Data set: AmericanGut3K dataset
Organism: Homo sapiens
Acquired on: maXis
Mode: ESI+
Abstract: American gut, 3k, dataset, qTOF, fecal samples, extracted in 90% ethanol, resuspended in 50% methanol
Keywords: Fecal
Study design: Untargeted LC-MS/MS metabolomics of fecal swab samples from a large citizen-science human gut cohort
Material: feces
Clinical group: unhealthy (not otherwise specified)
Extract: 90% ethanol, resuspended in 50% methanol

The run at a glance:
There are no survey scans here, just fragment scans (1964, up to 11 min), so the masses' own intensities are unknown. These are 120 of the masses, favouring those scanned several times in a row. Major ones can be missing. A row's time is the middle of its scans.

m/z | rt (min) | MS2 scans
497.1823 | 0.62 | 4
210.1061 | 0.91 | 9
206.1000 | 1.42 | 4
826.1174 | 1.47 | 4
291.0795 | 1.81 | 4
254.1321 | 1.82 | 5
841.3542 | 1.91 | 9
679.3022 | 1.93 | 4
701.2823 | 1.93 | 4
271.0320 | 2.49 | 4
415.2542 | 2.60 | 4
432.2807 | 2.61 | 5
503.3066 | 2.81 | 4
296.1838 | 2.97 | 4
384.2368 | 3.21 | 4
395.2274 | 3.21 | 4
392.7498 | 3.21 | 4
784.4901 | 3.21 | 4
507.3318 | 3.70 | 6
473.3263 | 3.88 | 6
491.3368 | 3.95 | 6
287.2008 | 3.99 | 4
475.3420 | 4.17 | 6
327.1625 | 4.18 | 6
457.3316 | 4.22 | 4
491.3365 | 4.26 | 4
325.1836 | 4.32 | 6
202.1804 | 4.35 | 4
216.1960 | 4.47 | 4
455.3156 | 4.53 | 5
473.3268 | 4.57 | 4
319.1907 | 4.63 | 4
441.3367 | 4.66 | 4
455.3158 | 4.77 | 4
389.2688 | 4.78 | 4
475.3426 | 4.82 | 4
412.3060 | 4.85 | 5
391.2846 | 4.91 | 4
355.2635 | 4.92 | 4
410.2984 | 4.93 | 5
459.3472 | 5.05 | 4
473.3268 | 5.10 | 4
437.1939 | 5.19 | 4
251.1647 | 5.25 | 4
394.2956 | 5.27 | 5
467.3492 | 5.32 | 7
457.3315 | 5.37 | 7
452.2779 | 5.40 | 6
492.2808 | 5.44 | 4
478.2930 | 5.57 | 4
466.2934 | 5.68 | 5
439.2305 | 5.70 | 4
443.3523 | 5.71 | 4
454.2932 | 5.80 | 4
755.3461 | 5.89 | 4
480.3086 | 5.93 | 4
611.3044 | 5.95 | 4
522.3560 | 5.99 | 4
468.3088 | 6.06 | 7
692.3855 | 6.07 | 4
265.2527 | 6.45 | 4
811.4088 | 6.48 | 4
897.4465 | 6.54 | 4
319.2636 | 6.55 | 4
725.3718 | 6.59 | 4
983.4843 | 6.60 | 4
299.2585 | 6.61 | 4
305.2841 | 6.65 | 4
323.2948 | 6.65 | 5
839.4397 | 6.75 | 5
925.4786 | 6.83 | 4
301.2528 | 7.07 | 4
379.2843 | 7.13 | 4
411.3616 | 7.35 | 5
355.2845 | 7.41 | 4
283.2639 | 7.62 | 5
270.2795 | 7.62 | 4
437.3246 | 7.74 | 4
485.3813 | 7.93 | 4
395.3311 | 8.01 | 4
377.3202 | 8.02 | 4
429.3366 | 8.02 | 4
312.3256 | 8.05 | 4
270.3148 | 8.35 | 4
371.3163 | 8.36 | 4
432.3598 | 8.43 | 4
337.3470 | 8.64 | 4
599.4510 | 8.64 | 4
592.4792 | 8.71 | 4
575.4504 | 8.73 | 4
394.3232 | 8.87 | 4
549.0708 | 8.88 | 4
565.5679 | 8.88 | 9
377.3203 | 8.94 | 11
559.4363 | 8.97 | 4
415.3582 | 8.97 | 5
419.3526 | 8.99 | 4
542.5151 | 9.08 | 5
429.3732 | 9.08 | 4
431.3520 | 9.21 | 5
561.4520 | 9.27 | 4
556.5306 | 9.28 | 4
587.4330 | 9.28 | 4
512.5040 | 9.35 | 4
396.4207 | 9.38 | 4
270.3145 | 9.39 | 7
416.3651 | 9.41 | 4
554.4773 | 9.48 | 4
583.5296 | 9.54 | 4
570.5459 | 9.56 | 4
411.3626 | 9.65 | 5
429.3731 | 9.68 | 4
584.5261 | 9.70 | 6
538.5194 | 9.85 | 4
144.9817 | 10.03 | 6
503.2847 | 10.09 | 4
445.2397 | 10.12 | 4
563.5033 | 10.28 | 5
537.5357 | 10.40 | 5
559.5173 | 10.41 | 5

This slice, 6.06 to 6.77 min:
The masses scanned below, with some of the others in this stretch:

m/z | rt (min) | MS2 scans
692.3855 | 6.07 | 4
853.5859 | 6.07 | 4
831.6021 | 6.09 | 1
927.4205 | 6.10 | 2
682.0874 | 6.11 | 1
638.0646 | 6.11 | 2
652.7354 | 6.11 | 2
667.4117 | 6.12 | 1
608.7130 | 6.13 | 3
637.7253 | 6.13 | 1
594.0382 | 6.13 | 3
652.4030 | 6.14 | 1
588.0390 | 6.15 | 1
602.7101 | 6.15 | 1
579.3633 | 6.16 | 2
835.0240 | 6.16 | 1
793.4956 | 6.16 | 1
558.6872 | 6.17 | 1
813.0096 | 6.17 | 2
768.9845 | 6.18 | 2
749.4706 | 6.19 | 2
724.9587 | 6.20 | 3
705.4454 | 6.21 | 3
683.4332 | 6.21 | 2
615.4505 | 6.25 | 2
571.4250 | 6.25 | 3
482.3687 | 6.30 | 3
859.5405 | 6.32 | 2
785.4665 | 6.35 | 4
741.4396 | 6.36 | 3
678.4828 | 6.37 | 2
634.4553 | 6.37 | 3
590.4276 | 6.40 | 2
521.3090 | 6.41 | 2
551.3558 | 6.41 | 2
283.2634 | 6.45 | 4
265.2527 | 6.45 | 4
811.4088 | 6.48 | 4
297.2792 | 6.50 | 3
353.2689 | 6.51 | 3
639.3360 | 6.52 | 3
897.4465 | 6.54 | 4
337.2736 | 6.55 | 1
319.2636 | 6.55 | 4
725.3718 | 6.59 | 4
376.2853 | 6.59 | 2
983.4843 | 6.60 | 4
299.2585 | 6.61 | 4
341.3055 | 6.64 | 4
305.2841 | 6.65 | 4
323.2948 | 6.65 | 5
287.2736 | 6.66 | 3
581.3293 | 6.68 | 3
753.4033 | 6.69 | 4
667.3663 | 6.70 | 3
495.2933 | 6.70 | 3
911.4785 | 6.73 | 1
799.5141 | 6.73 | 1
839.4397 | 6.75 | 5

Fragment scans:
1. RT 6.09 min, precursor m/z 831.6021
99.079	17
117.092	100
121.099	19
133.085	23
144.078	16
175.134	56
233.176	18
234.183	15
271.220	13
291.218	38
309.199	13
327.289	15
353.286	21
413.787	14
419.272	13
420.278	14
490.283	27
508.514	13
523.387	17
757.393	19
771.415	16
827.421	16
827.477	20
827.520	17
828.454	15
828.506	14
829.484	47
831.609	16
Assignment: Ion formula probably C42H87O15+. A better scan would help confirm this.

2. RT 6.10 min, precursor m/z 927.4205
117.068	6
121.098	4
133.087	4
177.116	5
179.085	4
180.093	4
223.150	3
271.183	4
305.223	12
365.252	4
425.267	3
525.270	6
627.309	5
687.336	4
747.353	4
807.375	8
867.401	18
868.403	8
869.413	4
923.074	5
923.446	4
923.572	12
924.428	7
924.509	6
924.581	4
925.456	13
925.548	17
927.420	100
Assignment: Losses from the precursor: C2H4O2 to 867.401. Low-mass fragments fit 133.087 C6H13O3+. Often a marker: 133.087 (polyethylene glycol unit); isomers are possible. No formula scored well. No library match.

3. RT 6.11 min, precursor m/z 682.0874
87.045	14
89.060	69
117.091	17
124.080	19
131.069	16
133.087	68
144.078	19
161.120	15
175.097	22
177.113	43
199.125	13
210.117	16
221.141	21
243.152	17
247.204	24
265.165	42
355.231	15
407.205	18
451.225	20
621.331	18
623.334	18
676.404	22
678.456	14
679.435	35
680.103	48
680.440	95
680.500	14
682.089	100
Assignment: Low-mass fragments fit 133.087 C6H13O3+, 89.060 C4H9O2+, 87.045 C4H7O2+. Often a marker: 133.087 (polyethylene glycol unit), 89.060 (polyethylene glycol unit); isomers are possible. No formula scored well. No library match.

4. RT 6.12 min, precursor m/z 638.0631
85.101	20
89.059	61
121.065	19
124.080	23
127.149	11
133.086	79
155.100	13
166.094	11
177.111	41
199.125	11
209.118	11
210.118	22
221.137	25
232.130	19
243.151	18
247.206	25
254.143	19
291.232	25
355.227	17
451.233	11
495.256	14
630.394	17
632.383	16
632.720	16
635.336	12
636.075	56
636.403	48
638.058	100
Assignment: Low-mass fragments fit 127.149 C9H19+, 89.059 C4H9O2+, 85.101 C6H13+. Often a marker: 89.059 (polyethylene glycol unit); isomers are possible. No formula scored well. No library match.

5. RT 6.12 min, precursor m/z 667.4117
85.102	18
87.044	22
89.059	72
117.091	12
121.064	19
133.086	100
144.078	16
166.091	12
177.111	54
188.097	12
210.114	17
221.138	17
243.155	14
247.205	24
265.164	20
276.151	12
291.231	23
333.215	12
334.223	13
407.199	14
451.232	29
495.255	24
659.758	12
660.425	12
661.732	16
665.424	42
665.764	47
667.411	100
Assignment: Low-mass fragments fit 89.059 C4H9O2+, 87.044 C4H7O2+, 85.102 C6H13+. Often a marker: 89.059 (polyethylene glycol unit); isomers are possible. No formula scored well. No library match.

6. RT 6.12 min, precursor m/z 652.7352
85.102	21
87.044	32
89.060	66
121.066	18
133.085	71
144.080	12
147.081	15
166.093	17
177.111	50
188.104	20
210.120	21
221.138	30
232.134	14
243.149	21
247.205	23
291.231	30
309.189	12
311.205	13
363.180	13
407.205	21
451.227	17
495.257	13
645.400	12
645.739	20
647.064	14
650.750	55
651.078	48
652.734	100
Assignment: Low-mass fragments fit 89.060 C4H9O2+, 87.044 C4H7O2+. Often a marker: 89.060 (polyethylene glycol unit); isomers are possible. No formula scored well. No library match.

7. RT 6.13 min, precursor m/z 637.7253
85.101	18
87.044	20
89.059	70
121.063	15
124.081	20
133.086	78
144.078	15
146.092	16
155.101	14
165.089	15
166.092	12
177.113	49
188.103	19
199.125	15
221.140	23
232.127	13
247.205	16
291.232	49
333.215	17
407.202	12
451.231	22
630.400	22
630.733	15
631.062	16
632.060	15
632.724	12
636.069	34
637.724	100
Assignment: Low-mass fragments fit 146.092 C5H12N3O2+, 89.059 C4H9O2+, 87.044 C4H7O2+, 85.101 C6H13+. Often a marker: 89.059 (polyethylene glycol unit); isomers are possible. No formula scored well. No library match.

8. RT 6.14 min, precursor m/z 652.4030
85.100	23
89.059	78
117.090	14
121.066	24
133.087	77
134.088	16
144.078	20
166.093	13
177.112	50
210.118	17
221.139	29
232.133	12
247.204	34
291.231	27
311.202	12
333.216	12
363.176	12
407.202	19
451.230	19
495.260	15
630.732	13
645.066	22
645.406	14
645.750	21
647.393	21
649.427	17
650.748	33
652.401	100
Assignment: Low-mass fragments fit 133.087 C6H13O3+, 89.059 C4H9O2+, 85.100 C6H13+. Often a marker: 133.087 (polyethylene glycol unit), 89.059 (polyethylene glycol unit); isomers are possible. No formula scored well. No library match.

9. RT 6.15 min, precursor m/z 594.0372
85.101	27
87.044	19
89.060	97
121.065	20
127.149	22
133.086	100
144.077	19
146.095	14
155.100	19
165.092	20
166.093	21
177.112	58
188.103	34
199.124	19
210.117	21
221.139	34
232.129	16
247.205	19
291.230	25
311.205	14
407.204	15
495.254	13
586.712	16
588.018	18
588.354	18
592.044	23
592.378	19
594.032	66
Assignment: Low-mass fragments fit 165.092 C10H13O2+, 127.149 C9H19+, 89.060 C4H9O2+, 87.044 C4H7O2+, 85.101 C6H13+. Often a marker: 89.060 (polyethylene glycol unit); isomers are possible. No formula scored well. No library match.

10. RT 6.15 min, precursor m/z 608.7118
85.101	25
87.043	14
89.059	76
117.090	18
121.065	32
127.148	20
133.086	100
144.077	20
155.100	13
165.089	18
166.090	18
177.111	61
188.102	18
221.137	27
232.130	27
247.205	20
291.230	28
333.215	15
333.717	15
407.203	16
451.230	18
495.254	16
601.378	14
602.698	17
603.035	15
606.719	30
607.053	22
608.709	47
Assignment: Low-mass fragments fit 133.086 C6H13O3+, 127.148 C9H19+, 89.059 C4H9O2+, 87.043 C4H7O2+, 85.101 C6H13+. Often a marker: 133.086 (polyethylene glycol unit), 89.059 (polyethylene glycol unit); isomers are possible. No formula scored well. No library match.

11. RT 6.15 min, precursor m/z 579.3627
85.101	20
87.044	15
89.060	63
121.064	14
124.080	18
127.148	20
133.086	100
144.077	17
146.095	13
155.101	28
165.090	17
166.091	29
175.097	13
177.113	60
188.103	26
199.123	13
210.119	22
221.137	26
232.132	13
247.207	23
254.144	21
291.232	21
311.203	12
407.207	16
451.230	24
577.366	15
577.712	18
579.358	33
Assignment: Low-mass fragments fit 127.148 C9H19+, 89.060 C4H9O2+, 87.044 C4H7O2+, 85.101 C6H13+. Often a marker: 89.060 (polyethylene glycol unit); isomers are possible. No formula scored well. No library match.

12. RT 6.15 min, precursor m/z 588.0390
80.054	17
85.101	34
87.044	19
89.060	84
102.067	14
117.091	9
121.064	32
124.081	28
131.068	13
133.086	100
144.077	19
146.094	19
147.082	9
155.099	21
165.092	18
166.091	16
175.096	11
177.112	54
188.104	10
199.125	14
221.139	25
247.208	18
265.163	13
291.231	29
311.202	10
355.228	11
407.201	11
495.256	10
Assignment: Low-mass fragments fit 117.091 C6H13O2+, 89.060 C4H9O2+, 87.044 C4H7O2+, 85.101 C6H13+. Often a marker: 89.060 (polyethylene glycol unit); isomers are possible. No formula scored well. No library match.

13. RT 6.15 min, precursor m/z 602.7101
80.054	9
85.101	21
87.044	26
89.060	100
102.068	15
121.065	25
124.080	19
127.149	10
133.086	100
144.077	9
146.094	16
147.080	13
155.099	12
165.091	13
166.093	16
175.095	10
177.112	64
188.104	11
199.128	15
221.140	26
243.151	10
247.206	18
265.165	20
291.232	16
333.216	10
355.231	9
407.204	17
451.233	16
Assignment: Low-mass fragments fit 127.149 C9H19+, 121.065 C8H9O+, 89.060 C4H9O2+, 87.044 C4H7O2+, 85.101 C6H13+. Often a marker: 89.060 (polyethylene glycol unit); isomers are possible. No formula scored well. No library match.

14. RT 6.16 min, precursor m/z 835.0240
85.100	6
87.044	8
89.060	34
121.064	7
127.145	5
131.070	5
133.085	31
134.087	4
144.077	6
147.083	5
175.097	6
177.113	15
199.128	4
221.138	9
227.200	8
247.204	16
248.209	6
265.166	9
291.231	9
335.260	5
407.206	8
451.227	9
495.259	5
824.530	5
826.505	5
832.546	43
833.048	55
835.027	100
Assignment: Low-mass fragments fit 89.060 C4H9O2+, 87.044 C4H7O2+. Often a marker: 89.060 (polyethylene glycol unit); isomers are possible. No formula scored well. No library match.

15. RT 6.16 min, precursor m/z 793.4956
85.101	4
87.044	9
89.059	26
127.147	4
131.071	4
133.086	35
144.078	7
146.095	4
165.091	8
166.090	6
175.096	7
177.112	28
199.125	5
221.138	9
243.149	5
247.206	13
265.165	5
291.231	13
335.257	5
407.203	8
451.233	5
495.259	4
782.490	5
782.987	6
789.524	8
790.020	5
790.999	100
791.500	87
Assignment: Low-mass fragments fit 89.059 C4H9O2+, 87.044 C4H7O2+. Often a marker: 89.059 (polyethylene glycol unit); isomers are possible. No formula scored well. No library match.

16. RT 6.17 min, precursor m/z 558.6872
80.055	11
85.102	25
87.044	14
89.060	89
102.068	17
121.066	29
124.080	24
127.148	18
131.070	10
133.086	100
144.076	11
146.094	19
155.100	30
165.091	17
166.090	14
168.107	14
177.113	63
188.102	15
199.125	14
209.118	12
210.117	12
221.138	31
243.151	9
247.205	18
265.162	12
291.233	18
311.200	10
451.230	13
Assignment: Low-mass fragments fit 127.148 C9H19+, 121.066 C8H9O+, 89.060 C4H9O2+, 87.044 C4H7O2+, 85.102 C6H13+. Often a marker: 89.060 (polyethylene glycol unit); isomers are possible. No formula scored well. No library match.

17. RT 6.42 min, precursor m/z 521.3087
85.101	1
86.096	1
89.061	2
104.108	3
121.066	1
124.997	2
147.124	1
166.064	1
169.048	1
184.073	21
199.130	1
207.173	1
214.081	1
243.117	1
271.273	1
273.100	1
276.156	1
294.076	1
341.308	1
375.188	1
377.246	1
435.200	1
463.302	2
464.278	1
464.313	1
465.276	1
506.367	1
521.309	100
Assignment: Low-mass fragments fit 104.108 C5H14NO+, 86.096 C5H12N+. No formula scored well. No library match.

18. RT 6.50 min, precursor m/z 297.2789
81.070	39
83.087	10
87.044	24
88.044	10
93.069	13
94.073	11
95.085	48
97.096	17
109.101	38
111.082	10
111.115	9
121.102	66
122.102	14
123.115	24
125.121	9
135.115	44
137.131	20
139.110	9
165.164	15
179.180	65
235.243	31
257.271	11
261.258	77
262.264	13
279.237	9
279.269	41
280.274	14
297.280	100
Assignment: Peaks explained: 261.258 C19H33+, 179.180 C13H23+, 121.102 C9H13+. C19H37O2+; most likely C19H36O2 as [M+H]+. No structure assigned.

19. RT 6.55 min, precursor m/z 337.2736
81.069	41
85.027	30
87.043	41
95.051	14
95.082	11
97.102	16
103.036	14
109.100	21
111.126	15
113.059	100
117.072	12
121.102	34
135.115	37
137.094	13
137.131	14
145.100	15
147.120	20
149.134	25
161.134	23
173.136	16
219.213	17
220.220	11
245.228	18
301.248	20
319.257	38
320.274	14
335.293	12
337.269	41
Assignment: The ion is C21H37O3+. Another ion of the same compound would help confirm this.

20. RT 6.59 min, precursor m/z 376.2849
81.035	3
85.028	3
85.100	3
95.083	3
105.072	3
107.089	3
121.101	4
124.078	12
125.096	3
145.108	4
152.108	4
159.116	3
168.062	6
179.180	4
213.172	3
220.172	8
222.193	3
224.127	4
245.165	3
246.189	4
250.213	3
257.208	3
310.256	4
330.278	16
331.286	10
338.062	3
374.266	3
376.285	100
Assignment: Losses from the precursor: CH2O2 to 330.278. Assigned ions: 330.278 C22H36NO+, 179.180 C13H23+. The ion is C23H38NO3+.

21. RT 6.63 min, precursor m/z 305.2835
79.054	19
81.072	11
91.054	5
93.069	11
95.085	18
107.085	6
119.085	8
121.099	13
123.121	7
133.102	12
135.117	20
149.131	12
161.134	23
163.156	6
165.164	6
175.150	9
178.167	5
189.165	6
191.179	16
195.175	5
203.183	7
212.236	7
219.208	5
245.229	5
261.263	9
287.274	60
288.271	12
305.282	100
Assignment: Peaks explained: 287.274 C21H35+, 135.117 C10H15+, 79.054 C6H7+. The ion is C21H37O+.
Candidates for C21H36O [M+H]+, with the chance of each:
CCC1CCC2C3CCC4CC(O)CCC4(C)C3CCC12C: 0.19
CCC1CCC2C3CCC4CCCC(O)C4(C)C3CCC12C: 0.14
CC1CCC2(C)C(C1)C(O)CC1C3CC(C)CC3(C)CCC12: 0.05
something else: 0.62

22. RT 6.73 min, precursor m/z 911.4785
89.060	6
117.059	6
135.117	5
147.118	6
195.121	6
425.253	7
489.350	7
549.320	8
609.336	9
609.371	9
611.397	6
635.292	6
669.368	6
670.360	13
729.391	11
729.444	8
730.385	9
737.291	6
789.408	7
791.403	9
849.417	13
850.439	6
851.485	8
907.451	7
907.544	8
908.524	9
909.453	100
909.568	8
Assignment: Low-mass fragments fit 135.117 C10H15+, 89.060 C4H9O2+. No formula scored well. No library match.

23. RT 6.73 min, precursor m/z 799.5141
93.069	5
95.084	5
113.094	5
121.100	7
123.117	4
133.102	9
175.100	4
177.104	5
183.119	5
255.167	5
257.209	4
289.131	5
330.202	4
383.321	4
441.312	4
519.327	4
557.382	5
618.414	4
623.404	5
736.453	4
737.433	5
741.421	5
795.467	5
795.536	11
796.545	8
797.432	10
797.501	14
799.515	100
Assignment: Low-mass fragments fit 123.117 C9H15+, 121.100 C9H13+. No formula scored well. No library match.

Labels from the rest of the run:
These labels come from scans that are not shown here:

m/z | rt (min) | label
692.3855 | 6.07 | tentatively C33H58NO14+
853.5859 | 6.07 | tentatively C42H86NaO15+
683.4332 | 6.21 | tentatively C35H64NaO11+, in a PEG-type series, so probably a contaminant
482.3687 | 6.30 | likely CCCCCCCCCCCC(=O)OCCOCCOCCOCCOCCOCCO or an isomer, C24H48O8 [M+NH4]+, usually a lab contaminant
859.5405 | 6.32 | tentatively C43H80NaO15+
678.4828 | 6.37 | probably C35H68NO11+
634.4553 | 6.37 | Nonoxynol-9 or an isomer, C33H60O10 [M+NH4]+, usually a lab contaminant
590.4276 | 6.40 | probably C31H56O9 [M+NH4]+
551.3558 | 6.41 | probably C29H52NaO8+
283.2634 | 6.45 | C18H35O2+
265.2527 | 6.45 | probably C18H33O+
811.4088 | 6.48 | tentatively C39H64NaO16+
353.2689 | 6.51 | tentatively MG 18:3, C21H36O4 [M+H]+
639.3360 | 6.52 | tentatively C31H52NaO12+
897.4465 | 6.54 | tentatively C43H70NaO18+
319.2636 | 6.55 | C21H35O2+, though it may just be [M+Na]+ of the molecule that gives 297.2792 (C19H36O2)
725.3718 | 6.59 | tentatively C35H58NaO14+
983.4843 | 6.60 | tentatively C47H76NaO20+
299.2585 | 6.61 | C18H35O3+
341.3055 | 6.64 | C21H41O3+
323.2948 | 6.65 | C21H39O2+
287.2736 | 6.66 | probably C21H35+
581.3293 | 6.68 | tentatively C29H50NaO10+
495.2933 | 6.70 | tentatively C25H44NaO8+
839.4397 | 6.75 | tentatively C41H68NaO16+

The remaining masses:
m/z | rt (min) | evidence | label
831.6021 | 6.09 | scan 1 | tentatively C42H87O15+
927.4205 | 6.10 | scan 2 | no label
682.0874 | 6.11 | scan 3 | no label
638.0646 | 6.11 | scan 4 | no label
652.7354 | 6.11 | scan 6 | no label
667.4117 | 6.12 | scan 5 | no label
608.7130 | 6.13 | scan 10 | no label
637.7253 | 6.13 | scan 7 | no label
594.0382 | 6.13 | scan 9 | no label
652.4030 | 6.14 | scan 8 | no label
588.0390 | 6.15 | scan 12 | no label
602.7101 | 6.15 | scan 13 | no label
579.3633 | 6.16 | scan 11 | no label
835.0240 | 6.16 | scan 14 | no label
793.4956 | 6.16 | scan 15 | no label
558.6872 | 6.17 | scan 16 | no label
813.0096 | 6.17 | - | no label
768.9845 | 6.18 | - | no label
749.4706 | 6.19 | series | likely an ethoxylated polymer, in a series 44.026 Da apart in neutral mass
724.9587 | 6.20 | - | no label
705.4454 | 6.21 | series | likely an ethoxylated polymer, in a series 44.026 Da apart in neutral mass
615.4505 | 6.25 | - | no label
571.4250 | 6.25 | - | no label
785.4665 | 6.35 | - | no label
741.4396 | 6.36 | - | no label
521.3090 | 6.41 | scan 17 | no label
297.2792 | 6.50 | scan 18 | probably C19H36O2 [M+H]+
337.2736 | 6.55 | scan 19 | probably C21H37O3+
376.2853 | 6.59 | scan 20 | probably C23H38NO3+
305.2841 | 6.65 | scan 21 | C21H37O+
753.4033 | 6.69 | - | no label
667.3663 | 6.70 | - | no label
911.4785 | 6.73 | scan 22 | no label
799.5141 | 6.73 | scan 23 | no label